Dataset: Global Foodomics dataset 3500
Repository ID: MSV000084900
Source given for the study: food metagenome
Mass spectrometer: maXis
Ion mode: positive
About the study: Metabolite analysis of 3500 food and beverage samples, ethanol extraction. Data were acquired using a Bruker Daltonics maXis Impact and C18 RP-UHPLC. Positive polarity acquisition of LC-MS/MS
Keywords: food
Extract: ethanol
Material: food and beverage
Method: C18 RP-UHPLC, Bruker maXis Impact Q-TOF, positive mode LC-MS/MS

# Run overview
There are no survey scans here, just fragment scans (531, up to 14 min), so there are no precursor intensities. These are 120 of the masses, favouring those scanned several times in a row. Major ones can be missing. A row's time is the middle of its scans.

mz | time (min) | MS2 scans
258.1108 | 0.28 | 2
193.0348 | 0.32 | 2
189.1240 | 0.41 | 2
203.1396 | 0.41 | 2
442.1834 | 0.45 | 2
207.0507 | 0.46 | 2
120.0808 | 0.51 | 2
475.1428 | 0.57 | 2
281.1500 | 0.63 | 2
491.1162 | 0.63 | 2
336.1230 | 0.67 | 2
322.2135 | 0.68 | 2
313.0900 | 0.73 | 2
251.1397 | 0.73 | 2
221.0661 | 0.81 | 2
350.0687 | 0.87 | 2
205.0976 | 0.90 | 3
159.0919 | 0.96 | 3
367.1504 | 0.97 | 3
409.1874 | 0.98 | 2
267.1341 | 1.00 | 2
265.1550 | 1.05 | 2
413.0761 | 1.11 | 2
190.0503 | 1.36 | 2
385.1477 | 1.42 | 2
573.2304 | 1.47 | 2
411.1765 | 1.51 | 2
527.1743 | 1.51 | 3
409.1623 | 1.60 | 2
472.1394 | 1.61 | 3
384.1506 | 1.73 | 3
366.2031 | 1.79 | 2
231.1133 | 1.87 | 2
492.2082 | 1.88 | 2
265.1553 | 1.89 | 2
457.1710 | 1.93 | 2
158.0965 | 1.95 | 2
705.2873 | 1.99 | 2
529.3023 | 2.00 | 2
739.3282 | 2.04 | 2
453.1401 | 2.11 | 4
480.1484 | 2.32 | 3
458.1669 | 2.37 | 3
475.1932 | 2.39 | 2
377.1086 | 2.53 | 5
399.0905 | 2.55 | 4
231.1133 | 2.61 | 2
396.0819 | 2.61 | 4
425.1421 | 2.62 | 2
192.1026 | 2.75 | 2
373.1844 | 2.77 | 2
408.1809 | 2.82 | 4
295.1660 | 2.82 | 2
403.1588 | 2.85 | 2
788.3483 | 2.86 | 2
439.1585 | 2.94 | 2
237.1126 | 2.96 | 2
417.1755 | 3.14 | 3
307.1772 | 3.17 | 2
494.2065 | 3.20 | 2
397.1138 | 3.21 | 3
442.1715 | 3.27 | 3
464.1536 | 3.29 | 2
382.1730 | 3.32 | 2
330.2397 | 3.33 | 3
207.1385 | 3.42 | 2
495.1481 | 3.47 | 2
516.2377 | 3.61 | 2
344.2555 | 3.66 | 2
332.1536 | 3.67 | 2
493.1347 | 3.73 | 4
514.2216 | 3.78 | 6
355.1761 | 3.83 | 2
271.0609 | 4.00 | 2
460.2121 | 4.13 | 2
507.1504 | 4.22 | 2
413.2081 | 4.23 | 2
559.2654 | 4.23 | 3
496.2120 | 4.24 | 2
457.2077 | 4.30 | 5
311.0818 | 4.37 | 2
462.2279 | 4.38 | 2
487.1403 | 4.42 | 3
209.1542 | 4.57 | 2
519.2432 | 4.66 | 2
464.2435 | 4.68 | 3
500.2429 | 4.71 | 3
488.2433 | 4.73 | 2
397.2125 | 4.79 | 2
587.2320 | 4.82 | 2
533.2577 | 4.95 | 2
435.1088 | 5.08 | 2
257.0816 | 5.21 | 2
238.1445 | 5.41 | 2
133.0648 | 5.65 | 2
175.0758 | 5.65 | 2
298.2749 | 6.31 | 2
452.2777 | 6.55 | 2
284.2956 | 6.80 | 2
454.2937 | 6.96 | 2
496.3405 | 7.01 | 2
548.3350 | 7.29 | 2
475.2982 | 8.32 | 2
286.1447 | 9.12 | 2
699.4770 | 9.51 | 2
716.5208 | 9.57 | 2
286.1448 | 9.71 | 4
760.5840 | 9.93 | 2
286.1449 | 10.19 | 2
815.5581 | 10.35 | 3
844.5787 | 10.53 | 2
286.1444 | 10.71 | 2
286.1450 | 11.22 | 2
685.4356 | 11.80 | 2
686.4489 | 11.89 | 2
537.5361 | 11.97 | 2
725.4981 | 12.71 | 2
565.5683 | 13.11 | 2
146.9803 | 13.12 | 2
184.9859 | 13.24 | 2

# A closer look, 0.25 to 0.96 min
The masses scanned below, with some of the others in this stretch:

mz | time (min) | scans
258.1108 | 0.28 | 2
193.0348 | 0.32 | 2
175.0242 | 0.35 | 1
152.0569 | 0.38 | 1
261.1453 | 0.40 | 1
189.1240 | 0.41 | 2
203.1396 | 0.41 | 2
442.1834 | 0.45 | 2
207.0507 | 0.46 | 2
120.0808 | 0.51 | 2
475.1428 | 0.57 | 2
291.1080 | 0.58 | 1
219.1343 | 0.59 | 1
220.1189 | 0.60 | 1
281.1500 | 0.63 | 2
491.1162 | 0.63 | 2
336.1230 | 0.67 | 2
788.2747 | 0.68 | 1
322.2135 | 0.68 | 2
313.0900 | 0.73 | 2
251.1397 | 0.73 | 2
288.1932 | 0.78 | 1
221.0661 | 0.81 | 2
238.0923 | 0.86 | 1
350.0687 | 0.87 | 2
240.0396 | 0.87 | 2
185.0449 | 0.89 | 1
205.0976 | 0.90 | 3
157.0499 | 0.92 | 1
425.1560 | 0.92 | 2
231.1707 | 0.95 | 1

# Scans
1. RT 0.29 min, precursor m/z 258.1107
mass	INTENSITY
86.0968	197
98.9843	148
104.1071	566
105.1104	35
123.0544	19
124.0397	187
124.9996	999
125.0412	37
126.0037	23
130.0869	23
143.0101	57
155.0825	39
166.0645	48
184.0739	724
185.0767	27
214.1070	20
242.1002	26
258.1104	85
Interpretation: C8H20NO6P, [M+H]+: Glycero-3-phosphocholine or an isomer (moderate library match). C[N+](C)(C)CCOP(=O)([O-])OCC(O)CO.
Fragment ions: 86.0968: C5H12N+ | 98.9843: H4O4P+ | 104.1071: C5H14NO+ | 124.9996: C2H6O4P+ | 184.0739: C5H15NO4P+ | 258.1104: precursor

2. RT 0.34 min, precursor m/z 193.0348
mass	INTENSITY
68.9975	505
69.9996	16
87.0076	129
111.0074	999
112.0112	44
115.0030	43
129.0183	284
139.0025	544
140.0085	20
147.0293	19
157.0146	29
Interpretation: [M+H]+ of Citric acid (C6H8O7); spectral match. O=C(O)CC(O)(CC(=O)O)C(=O)O.
Fragment ions: 68.9975: C3HO2+ | 87.0076: C3H3O3+ | 111.0074: C5H3O3+ | 115.0030: C4H3O4+ | 129.0183: C5H5O4+

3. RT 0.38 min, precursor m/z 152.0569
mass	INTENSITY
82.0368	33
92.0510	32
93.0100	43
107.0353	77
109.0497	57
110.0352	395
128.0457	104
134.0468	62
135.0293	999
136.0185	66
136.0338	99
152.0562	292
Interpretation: [M+H]+ of guanine (C5H5N5O); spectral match. n1c(N)nc(O)c2[nH]cnc12.
Fragment ions: 110.0352: C4H4N3O+ | 134.0468: C5H4N5+ | 135.0293: C5H3N4O+ | 152.0562: precursor

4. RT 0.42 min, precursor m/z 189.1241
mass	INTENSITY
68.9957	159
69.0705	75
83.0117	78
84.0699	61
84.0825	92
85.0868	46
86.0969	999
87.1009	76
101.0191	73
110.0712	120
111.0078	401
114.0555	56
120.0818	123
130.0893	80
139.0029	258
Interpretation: Likely formula C8H16N2O3 ([M+H]+, ion C8H17N2O3+).

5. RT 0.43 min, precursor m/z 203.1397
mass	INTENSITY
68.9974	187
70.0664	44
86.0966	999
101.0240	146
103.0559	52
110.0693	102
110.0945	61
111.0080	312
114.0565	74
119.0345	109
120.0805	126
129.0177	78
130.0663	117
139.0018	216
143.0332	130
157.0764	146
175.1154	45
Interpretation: Likely formula C9H18N2O3 ([M+H]+, ion C9H19N2O3+).
Possible structures for C9H18N2O3 [M+H]+ (probability): Leu-ala, CC(C)CC(N)C(=O)NC(C)C(=O)O, p=0.31 | Ala-Ile, CCC(C)C(NC(=O)C(C)N)C(=O)O, p=0.05 | Ala-Leu, CC(C)CC(NC(=O)C(C)N)C(=O)O, p=0.03 | other, p=0.61
Fragment ions: 68.9974: C3HO2+ | 86.0966: C5H12N+ | 101.0240: C4H5O3+ | 111.0080: C5H3O3+ | 120.0805: C8H10N+

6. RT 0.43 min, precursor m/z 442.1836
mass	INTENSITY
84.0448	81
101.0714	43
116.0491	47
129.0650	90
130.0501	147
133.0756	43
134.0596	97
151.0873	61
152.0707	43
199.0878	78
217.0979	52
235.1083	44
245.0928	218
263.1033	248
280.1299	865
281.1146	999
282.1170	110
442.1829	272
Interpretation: Mass differences fit C6H10O5 to 280.1299. By mass alone: 151.0873 C8H11N2O+, 130.0501 C5H8NO3+, 84.0448 C4H6NO+.

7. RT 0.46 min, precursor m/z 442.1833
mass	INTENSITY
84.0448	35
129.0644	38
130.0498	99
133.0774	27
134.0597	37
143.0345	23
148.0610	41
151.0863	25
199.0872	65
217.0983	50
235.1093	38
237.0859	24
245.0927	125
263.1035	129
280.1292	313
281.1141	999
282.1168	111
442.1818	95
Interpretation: Mass differences fit C6H10O5 to 280.1292. By mass alone: 130.0498 C5H8NO3+.

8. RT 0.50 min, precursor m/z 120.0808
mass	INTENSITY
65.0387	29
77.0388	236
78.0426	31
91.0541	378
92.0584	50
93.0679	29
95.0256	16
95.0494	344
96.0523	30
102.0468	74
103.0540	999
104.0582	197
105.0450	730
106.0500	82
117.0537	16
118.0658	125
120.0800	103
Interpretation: Ion formula C8H10N+; adduct and structure open.
Fragment ions: 77.0388: C6H5+ | 91.0541: C7H7+ | 103.0540: C8H7+ | 120.0800: precursor

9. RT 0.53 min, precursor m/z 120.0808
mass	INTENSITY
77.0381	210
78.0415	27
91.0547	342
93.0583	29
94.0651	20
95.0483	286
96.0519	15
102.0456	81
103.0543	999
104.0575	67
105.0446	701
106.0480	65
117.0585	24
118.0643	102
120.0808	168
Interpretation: Ion formula C8H10N+; adduct and structure open. This scan alone may not settle the call.
Fragment ions: 77.0381: C6H5+ | 91.0547: C7H7+ | 103.0543: C8H7+ | 120.0808: precursor

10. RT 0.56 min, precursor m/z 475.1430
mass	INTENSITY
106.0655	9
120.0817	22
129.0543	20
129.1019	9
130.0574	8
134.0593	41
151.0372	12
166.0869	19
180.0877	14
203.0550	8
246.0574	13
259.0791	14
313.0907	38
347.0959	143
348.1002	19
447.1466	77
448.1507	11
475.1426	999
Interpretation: Mass differences fit CO to 447.1466, C6H10O5 to 313.0907. By mass alone: 166.0869 C9H12NO2+, 106.0655 C7H8N+.

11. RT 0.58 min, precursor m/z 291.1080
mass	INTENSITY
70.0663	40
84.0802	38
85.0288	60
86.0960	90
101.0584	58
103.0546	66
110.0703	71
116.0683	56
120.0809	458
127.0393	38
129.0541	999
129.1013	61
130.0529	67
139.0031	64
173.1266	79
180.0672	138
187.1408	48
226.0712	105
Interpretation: Mass differences fit C6H10O5 to 129.0541. By mass alone: 120.0809 C8H10N+, 86.0960 C5H12N+, 85.0288 C4H5O2+.

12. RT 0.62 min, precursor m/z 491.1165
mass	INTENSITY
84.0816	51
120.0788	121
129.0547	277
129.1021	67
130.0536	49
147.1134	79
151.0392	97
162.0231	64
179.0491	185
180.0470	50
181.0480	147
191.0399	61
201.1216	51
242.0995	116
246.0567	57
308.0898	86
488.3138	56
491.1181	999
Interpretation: By mass alone: 129.0547 C6H9O3+.

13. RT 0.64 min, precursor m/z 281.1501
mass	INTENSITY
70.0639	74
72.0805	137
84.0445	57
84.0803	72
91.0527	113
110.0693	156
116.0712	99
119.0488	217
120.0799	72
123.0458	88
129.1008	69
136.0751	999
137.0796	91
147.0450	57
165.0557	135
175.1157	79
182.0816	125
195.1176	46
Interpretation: Likely formula C14H20N2O4 ([M+H]+, ion C14H21N2O4+). Likely class: Carboxylic acids and derivatives. This scan alone may not settle the call.
Fragment ions: 72.0805: C4H10N+ | 84.0445: C4H6NO+ | 84.0803: C5H10N+ | 116.0712: C5H10NO2+ | 119.0488: C8H7O+ | 120.0799: C8H10N+ | 136.0751: C8H10NO+ | 147.0450: C9H7O2+ | 165.0557: C9H9O3+ | 182.0816: C9H12NO3+

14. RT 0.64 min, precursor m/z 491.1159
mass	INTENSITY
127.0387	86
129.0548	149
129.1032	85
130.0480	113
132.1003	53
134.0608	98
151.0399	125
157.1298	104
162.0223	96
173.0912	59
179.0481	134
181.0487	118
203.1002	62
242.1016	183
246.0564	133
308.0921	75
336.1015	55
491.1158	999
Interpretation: By mass alone: 129.0548 C6H9O3+.

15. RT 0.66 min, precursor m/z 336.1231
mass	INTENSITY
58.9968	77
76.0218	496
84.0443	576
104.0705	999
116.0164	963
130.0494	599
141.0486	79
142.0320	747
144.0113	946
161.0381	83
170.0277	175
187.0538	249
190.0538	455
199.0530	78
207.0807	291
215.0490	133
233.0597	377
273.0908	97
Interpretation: [M+H]+ of C12H21N3O6S; probably Glutathione ethyl ester, CCOC(=O)CNC(=O)C(CS)NC(=O)CCC(N)C(=O)O or a near isomer.
Fragment ions: 76.0218: C2H6NS+ | 84.0443: C4H6NO+ | 104.0705: C4H10NO2+ | 116.0164: C4H6NOS+ | 130.0494: C5H8NO3+ | 141.0486: C6H9N2S+ | 142.0320: C6H8NOS+ | 144.0113: C5H6NO2S+ | 161.0381: C5H9N2O2S+ | 170.0277: C7H8NO2S+ | 187.0538: C7H11N2O2S+ | 190.0538: C7H12NO3S+ | 199.0530: C8H11N2O2S+ | 207.0807: C7H15N2O3S+ | 215.0490: C8H11N2O3S+ | 233.0597: C8H13N2O4S+ | 273.0908: C11H17N2O4S+

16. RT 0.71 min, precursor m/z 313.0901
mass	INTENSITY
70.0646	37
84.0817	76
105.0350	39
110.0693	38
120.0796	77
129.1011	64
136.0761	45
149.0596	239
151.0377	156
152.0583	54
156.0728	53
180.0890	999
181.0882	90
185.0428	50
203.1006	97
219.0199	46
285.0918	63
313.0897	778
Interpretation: Ion formula C12H18NaO8+; adduct and structure open. This scan alone may not settle the call.

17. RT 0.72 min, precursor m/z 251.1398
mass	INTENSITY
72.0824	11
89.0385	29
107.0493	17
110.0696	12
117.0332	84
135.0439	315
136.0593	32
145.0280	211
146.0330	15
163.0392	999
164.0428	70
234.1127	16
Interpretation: Likely Caffeoyl putrescin, NCCCCNC(=O)C=Cc1ccc(O)c(O)c1 (C13H18N2O3, [M+H]+).
Possible structures for C13H18N2O3 [M+H]+ (probability): Caffeoyl putrescin, NCCCCNC(=O)C=Cc1ccc(O)c(O)c1, p=0.88 | other, p=0.12
Fragment ions: 117.0332: C8H5O+ | 135.0439: C8H7O2+ (piece *C=Cc1ccc(O)c(O)c1) | 163.0392: C9H7O3+ caffeoyl acylium

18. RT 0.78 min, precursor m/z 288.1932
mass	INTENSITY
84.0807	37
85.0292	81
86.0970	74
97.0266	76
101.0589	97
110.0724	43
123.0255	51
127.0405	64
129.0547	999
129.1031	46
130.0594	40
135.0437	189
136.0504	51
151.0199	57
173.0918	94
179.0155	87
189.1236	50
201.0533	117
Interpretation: By mass alone: 173.0918 C7H13N2O3+, 129.0547 C6H9O3+, 86.0970 C5H12N+, 85.0292 C4H5O2+.

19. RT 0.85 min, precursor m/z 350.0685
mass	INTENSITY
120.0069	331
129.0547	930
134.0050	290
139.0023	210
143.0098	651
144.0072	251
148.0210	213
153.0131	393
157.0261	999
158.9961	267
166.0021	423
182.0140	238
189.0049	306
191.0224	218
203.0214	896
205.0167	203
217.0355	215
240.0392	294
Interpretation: By mass alone: 129.0547 C6H9O3+.

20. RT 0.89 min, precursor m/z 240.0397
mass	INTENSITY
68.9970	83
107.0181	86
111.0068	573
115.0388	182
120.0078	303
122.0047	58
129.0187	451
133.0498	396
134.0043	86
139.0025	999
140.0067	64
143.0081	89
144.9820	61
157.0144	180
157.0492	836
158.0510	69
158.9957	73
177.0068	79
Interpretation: By mass alone: 133.0498 C5H9O4+, 129.0187 C5H5O4+.

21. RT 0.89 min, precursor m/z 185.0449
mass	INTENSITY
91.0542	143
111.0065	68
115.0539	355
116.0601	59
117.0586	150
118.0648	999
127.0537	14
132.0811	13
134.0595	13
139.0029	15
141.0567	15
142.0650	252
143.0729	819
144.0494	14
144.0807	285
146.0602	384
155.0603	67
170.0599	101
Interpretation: Ion formula C8H9O5+; adduct and structure open. This scan alone may not settle the call. Some main peaks are unassigned, so the spectrum may be mixed.

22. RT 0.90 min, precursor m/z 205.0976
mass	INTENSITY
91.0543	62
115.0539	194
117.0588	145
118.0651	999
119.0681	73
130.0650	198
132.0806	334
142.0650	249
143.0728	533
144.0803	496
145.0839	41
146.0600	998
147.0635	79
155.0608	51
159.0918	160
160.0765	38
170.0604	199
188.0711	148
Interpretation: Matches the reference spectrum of Tryptophan. Formula C11H12N2O2, ion [M+H]+, structure NC(Cc1c[nH]c2ccccc12)C(=O)O.
Fragment ions: 91.0543: C7H7+ | 115.0539: C9H7+ | 118.0651: C8H8N+ (piece *c1c[nH]c2ccccc12) | 130.0650: C9H8N+ indolylmethyl (quinolinium) | 132.0806: C9H10N+ (piece *Cc1c[nH]c2ccccc12) | 142.0650: C10H8N+ | 143.0728: C10H9N+• | 144.0803: C10H10N+ | 146.0600: C9H8NO+ | 159.0918: C10H11N2+ tryptophan immonium | 170.0604: C11H8NO+ | 188.0711: C11H10NO2+

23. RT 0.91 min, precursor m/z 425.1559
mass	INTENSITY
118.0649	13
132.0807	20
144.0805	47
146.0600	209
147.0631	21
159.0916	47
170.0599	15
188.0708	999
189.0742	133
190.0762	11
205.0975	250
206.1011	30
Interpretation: Best ion formula, uncertain: C19H25N2O9+. This scan alone may not settle the call.
Fragment ions: 144.0805: C10H10N+ | 146.0600: C9H8NO+ | 159.0916: C10H11N2+ | 188.0708: C11H10NO2+ | 205.0975: C11H13N2O2+

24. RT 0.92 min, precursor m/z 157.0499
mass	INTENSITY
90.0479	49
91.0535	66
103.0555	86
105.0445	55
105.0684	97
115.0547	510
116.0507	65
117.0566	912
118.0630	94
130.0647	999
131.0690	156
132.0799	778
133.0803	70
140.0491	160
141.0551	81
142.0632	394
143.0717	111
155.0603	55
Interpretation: By mass alone: 141.0551 C7H9O3+, 105.0445 C6H5N2+.

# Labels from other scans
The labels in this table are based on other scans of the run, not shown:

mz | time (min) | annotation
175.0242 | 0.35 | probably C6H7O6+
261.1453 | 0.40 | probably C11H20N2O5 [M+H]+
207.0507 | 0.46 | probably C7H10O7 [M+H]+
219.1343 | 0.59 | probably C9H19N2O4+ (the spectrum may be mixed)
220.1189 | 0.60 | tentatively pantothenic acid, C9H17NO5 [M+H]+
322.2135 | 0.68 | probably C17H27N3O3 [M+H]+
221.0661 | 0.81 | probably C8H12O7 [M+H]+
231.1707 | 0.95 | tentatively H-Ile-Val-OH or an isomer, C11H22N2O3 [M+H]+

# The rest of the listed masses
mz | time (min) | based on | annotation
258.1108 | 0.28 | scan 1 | tentatively Glycero-3-phosphocholine or an isomer, C8H20NO6P [M+H]+
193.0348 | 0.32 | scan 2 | putatively Citric acid, C6H8O7 [M+H]+
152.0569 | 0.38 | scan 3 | putatively guanine, C5H5N5O [M+H]+
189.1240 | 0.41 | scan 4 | probably C8H16N2O3 [M+H]+
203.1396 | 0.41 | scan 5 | probably C9H18N2O3 [M+H]+
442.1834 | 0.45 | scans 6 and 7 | not assigned
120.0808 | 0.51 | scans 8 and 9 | C8H10N+
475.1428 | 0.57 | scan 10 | not assigned
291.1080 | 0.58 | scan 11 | not assigned
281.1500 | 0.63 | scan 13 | probably C14H20N2O4 [M+H]+
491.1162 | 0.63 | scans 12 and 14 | not assigned
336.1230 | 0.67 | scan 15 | likely Glutathione ethyl ester or an isomer, C12H21N3O6S [M+H]+
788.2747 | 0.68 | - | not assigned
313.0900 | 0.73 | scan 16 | probably C12H18NaO8+
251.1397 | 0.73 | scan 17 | likely Caffeoyl putrescin, C13H18N2O3 [M+H]+
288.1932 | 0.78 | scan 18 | not assigned
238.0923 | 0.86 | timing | probably [M+NH4]+ of the molecule that gives 221.0661 (C8H12O7)
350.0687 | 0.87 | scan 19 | not assigned
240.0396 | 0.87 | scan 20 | not assigned
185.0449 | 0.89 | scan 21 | probably C8H9O5+ (the spectrum may be mixed)
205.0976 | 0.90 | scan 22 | putatively Tryptophan, C11H12N2O2 [M+H]+
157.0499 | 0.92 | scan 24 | not assigned
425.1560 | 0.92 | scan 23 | tentatively C19H25N2O9+

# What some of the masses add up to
- At 0.81 min, 2 masses probably come from one molecule, C8H12O7: 221.0661 [M+H]+ and 238.0923 [M+NH4]+.